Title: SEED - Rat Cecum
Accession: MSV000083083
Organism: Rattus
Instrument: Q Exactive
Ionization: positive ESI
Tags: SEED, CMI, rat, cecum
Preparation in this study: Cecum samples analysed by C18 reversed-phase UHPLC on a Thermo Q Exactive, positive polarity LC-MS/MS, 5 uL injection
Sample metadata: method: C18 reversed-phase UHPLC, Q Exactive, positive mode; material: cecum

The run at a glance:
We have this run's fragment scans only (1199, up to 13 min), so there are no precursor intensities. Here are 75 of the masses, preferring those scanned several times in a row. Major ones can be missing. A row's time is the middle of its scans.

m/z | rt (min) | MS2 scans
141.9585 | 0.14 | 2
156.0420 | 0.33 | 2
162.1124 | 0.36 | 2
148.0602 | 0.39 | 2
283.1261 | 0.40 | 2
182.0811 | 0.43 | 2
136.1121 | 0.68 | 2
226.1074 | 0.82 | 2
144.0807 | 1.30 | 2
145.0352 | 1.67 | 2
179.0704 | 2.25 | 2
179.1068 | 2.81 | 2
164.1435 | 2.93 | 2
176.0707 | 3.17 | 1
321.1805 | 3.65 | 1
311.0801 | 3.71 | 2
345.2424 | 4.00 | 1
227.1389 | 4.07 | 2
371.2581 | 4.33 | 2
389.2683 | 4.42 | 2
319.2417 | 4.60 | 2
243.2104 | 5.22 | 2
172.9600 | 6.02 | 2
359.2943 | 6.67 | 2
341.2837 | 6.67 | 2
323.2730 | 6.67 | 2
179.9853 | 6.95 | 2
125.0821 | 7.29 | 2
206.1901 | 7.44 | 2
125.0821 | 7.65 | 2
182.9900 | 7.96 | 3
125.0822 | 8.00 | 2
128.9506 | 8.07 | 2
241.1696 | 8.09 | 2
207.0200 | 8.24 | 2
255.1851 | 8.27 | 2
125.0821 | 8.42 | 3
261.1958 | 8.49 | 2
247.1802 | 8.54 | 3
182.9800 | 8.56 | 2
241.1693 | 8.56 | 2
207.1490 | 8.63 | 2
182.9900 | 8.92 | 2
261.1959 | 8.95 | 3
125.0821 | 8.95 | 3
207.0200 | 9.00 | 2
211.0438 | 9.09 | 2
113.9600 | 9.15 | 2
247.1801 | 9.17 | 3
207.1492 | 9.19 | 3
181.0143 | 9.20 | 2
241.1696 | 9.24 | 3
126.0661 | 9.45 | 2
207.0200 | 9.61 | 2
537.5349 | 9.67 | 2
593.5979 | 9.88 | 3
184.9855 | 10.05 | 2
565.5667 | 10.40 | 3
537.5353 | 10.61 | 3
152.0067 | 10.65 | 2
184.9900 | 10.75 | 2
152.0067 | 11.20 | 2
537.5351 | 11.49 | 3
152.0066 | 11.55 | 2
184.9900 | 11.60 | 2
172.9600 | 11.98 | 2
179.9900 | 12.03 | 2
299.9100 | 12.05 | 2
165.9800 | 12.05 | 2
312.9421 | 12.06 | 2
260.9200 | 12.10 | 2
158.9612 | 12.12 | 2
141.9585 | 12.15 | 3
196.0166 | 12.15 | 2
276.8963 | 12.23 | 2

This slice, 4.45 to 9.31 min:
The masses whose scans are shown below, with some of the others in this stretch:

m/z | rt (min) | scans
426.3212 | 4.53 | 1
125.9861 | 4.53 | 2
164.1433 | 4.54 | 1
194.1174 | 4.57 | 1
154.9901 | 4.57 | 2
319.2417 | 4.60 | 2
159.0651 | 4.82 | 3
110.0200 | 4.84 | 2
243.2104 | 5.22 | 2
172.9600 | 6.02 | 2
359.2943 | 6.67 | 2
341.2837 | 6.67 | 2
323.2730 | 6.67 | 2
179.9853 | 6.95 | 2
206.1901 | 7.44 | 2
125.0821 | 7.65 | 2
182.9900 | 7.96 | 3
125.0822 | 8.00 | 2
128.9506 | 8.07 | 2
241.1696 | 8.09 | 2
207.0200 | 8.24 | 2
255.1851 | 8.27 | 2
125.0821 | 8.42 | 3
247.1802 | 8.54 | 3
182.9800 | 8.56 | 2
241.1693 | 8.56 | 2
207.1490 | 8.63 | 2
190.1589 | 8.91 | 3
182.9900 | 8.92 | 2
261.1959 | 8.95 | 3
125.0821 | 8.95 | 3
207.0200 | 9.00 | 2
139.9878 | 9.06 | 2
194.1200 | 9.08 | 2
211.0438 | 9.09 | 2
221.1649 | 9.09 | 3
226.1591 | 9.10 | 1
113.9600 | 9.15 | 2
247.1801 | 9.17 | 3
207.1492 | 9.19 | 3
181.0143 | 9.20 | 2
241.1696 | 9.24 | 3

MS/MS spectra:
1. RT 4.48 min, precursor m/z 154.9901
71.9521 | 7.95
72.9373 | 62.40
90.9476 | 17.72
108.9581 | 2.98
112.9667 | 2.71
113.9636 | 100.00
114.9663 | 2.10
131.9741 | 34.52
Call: Likely inorganic or metal-containing ion. Estimated probability 0.80.

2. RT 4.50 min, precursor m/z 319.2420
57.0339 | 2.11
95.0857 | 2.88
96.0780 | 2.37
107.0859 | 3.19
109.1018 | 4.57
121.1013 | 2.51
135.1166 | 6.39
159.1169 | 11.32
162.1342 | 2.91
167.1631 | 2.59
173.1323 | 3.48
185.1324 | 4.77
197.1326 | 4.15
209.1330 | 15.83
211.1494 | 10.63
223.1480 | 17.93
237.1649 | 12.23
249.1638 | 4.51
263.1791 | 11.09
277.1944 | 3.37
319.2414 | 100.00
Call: Tentative composition C24H31+. Estimated probability 0.77.
Peak assignments:
- 95.0857: C7H11+
- 107.0859: C8H11+
- 109.1018: C8H13+
- 121.1013: C9H13+
- 135.1166: C10H15+
- 159.1169: C12H15+
- 173.1323: C13H17+
- 185.1324: C14H17+
- 197.1326: C15H17+
- 209.1330: C16H17+
- 223.1480: C17H19+
- 249.1638: C19H21+
- 263.1791: C20H23+
- 277.1944: C21H25+
- 319.2414: precursor

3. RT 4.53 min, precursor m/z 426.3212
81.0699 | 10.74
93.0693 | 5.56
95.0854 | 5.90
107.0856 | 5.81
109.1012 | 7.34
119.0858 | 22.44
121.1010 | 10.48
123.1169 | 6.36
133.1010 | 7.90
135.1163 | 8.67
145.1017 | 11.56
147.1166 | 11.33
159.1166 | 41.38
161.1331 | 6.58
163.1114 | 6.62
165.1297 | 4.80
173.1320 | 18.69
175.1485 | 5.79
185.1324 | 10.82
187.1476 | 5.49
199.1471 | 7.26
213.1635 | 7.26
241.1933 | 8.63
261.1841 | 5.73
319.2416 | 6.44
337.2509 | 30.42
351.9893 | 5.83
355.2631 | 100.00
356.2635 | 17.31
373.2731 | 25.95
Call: [M+NH4]+ of C24H40O5, probably Muricholic acid, CC(CCC(=O)O)C1CCC2C3C(O)C(O)C4CC(O)CCC4(C)C3CCC12C. Estimated probability 0.72. Likely class: Steroids and steroid derivatives.
Peak assignments:
- 81.0699: C6H9+
- 93.0693: C7H9+
- 95.0854: C7H11+
- 107.0856: C8H11+
- 109.1012: C8H13+
- 119.0858: C9H11+
- 121.1010: C9H13+
- 123.1169: C9H15+
- 133.1010: C10H13+
- 135.1163: C10H15+
- 145.1017: C11H13+
- 147.1166: C11H15+
- 159.1166: C12H15+
- 161.1331: C12H17+
- 163.1114: C11H15O+
- 173.1320: C13H17+
- 175.1485: C13H19+
- 185.1324: C14H17+
- 187.1476: C14H19+
- 199.1471: C15H19+
- 213.1635: C16H21+
- 355.2631: C24H35O2+
- 373.2731: C24H37O3+
Structure candidates for C24H40O5 [M+NH4]+, most likely first:
- Muricholic acid, CC(CCC(=O)O)C1CCC2C3C(O)C(O)C4CC(O)CCC4(C)C3CCC12C, p=72%
- CC(CCC(=O)O)C1CCC2C3C(O)CC4CC(O)CCC4(C)C3C(O)CC12C, p=5%
- something else, p=23%

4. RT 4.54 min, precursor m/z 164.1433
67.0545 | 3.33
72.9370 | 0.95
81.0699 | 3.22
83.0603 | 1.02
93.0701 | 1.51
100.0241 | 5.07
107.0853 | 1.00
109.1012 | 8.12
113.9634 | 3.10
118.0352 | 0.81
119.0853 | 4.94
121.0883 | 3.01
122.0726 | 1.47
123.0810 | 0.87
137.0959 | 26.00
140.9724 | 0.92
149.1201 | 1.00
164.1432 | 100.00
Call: Ion formula C11H18N+; adduct and structure open. A better scan would help confirm this.

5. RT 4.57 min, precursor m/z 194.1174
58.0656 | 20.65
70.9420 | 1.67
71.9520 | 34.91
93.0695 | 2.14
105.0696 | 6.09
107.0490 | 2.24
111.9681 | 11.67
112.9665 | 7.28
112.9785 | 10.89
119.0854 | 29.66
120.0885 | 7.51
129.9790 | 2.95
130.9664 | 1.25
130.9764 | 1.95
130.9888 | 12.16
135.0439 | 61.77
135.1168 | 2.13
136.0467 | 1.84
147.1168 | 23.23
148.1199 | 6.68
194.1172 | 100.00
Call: Likely formula C11H16NO2 ([M]+, ion C11H16NO2+).

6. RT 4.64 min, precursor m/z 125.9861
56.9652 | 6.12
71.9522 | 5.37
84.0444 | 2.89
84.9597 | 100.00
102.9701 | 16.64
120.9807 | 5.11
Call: Probably not a sample metabolite as such: calcium adduct ion, CaC3H4NO2+. Estimated probability 0.65.

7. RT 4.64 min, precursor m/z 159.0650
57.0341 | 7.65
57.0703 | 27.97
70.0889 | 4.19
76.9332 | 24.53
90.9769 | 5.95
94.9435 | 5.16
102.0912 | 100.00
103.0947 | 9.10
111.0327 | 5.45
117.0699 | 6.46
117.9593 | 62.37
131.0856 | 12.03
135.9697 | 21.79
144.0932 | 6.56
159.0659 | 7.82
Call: Likely inorganic or metal-containing ion. A better scan would help confirm this. Estimated probability 0.78.

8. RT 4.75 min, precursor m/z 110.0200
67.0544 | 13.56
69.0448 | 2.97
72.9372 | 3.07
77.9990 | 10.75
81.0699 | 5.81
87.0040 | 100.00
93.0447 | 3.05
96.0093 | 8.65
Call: Likely inorganic or metal-containing ion. A better scan would help confirm this. Estimated probability 0.90.

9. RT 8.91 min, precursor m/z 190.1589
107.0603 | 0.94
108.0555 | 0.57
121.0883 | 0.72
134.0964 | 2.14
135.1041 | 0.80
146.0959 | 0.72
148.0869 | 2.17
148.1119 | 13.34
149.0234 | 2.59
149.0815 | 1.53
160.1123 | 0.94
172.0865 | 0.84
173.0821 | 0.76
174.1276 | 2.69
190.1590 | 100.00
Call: Ion formula C13H20N+; adduct and structure open. Estimated probability 1.00.
Peak assignments:
- 134.0964: C9H12N+
- 146.0959: C10H12N+
- 148.1119: C10H14N+
- 160.1123: C11H14N+
- 174.1276: C12H16N+
- 190.1590: precursor
Structure candidates for C13H19N [M+H]+, most likely first:
- 3,3-dimethyl-6-propan-2-yl-1,2-dihydroindole, CC(C)c1ccc2c(c1)NCC2(C)C, p=4%
- 2-methyl-8-propan-2-yl-1,2,3,4-tetrahydroquinoline, CC1CCc2cccc(C(C)C)c2N1, p=4%
- 3,3-dimethyl-7-propan-2-yl-1,2-dihydroindole, CC(C)c1cccc2c1NCC2(C)C, p=4%
- something else, p=88%

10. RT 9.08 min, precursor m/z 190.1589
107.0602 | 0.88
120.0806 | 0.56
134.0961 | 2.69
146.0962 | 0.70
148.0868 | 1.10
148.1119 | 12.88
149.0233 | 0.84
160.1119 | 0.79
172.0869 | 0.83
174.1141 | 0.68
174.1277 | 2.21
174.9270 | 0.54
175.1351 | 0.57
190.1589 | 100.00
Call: Ion formula C13H20N+; adduct and structure open. Estimated probability 1.00.
Peak assignments:
- 120.0806: C8H10N+
- 134.0961: C9H12N+
- 146.0962: C10H12N+
- 148.1119: C10H14N+
- 160.1119: C11H14N+
- 174.1277: C12H16N+
- 190.1589: precursor
Structure candidates for C13H19N [M+H]+, most likely first:
- 3,3-dimethyl-6-propan-2-yl-1,2-dihydroindole, CC(C)c1ccc2c(c1)NCC2(C)C, p=4%
- 2-methyl-8-propan-2-yl-1,2,3,4-tetrahydroquinoline, CC1CCc2cccc(C(C)C)c2N1, p=4%
- 3,3-dimethyl-7-propan-2-yl-1,2-dihydroindole, CC(C)c1cccc2c1NCC2(C)C, p=4%
- something else, p=88%

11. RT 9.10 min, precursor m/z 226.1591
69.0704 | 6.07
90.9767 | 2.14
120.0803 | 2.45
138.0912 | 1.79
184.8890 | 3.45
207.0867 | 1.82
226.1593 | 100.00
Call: Tentative composition C16H20N+.

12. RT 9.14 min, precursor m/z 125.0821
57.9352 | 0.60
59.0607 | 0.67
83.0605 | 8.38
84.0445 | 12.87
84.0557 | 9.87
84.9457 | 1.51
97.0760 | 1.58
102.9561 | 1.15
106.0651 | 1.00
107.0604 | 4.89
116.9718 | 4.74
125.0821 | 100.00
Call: Tentative composition C5H9N4+.

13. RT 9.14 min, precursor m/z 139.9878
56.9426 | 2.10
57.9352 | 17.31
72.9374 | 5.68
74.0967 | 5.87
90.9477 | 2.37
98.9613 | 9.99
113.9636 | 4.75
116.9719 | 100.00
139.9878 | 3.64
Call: Probably not a sample metabolite as such: nickel adduct ion, NiC4H6N2+. Estimated probability 0.60.

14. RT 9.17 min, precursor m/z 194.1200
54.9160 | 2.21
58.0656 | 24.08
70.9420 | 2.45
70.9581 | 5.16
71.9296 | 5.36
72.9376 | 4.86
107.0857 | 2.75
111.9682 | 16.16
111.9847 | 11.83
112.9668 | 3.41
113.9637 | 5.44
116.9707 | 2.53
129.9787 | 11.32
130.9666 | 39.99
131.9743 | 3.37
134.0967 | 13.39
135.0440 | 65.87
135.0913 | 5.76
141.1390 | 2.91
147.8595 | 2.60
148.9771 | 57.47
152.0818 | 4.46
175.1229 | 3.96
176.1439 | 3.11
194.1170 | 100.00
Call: Likely formula C11H15NO2 ([M+H]+, ion C11H16NO2+).

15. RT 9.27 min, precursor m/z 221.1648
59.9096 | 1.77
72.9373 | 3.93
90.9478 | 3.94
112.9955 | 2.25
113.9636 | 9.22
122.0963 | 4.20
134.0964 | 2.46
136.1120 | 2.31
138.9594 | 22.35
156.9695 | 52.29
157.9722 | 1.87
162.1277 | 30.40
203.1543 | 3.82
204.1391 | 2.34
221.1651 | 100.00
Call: Likely inorganic or metal-containing ion. Estimated probability 0.80.

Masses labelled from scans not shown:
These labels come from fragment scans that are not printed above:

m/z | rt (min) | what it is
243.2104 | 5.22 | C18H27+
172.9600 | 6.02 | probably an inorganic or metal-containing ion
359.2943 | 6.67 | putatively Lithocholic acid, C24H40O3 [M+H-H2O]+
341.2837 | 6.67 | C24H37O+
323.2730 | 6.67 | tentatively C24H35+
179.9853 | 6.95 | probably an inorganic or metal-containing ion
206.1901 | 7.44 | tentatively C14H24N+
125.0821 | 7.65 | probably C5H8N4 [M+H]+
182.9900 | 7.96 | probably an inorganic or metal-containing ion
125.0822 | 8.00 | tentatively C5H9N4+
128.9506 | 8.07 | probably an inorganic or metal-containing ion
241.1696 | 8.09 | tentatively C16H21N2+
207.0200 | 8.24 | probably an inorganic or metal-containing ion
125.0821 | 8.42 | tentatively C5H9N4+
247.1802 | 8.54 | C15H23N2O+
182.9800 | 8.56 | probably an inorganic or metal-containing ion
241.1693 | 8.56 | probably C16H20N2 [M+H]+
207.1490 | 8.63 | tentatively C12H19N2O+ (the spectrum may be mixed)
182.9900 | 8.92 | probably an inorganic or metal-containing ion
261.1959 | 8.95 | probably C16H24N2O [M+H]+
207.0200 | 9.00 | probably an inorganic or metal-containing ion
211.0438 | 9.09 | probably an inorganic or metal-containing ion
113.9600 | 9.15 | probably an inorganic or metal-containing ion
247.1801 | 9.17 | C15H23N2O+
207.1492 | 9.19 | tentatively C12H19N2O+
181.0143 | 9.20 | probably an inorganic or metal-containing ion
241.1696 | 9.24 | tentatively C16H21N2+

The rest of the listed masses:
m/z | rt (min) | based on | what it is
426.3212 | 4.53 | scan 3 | likely Muricholic acid, C24H40O5 [M+NH4]+
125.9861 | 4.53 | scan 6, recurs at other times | probably a calcium adduct ion (perhaps background, or a peak's tail)
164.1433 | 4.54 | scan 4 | probably C11H18N+
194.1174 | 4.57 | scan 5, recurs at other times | probably C11H16NO2 [M]+ (perhaps background, or a peak's tail)
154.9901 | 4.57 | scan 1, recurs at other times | probably an inorganic or metal-containing ion (perhaps background, or a peak's tail)
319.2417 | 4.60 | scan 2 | tentatively C24H31+
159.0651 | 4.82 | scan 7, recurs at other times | probably an inorganic or metal-containing ion (perhaps background, or a peak's tail)
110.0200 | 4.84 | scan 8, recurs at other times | probably an inorganic or metal-containing ion (perhaps background, or a peak's tail)
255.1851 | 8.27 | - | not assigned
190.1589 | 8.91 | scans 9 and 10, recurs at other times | C13H20N+ (perhaps background, or a peak's tail)
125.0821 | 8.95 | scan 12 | tentatively C5H9N4+
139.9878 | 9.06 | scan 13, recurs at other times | probably a nickel adduct ion (perhaps background, or a peak's tail)
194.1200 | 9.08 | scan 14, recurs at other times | probably C11H15NO2 [M+H]+ (perhaps background, or a peak's tail)
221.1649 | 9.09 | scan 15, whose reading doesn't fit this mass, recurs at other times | not assigned (perhaps background, or a peak's tail)
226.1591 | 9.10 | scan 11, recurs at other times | tentatively C16H20N+ (perhaps background, or a peak's tail)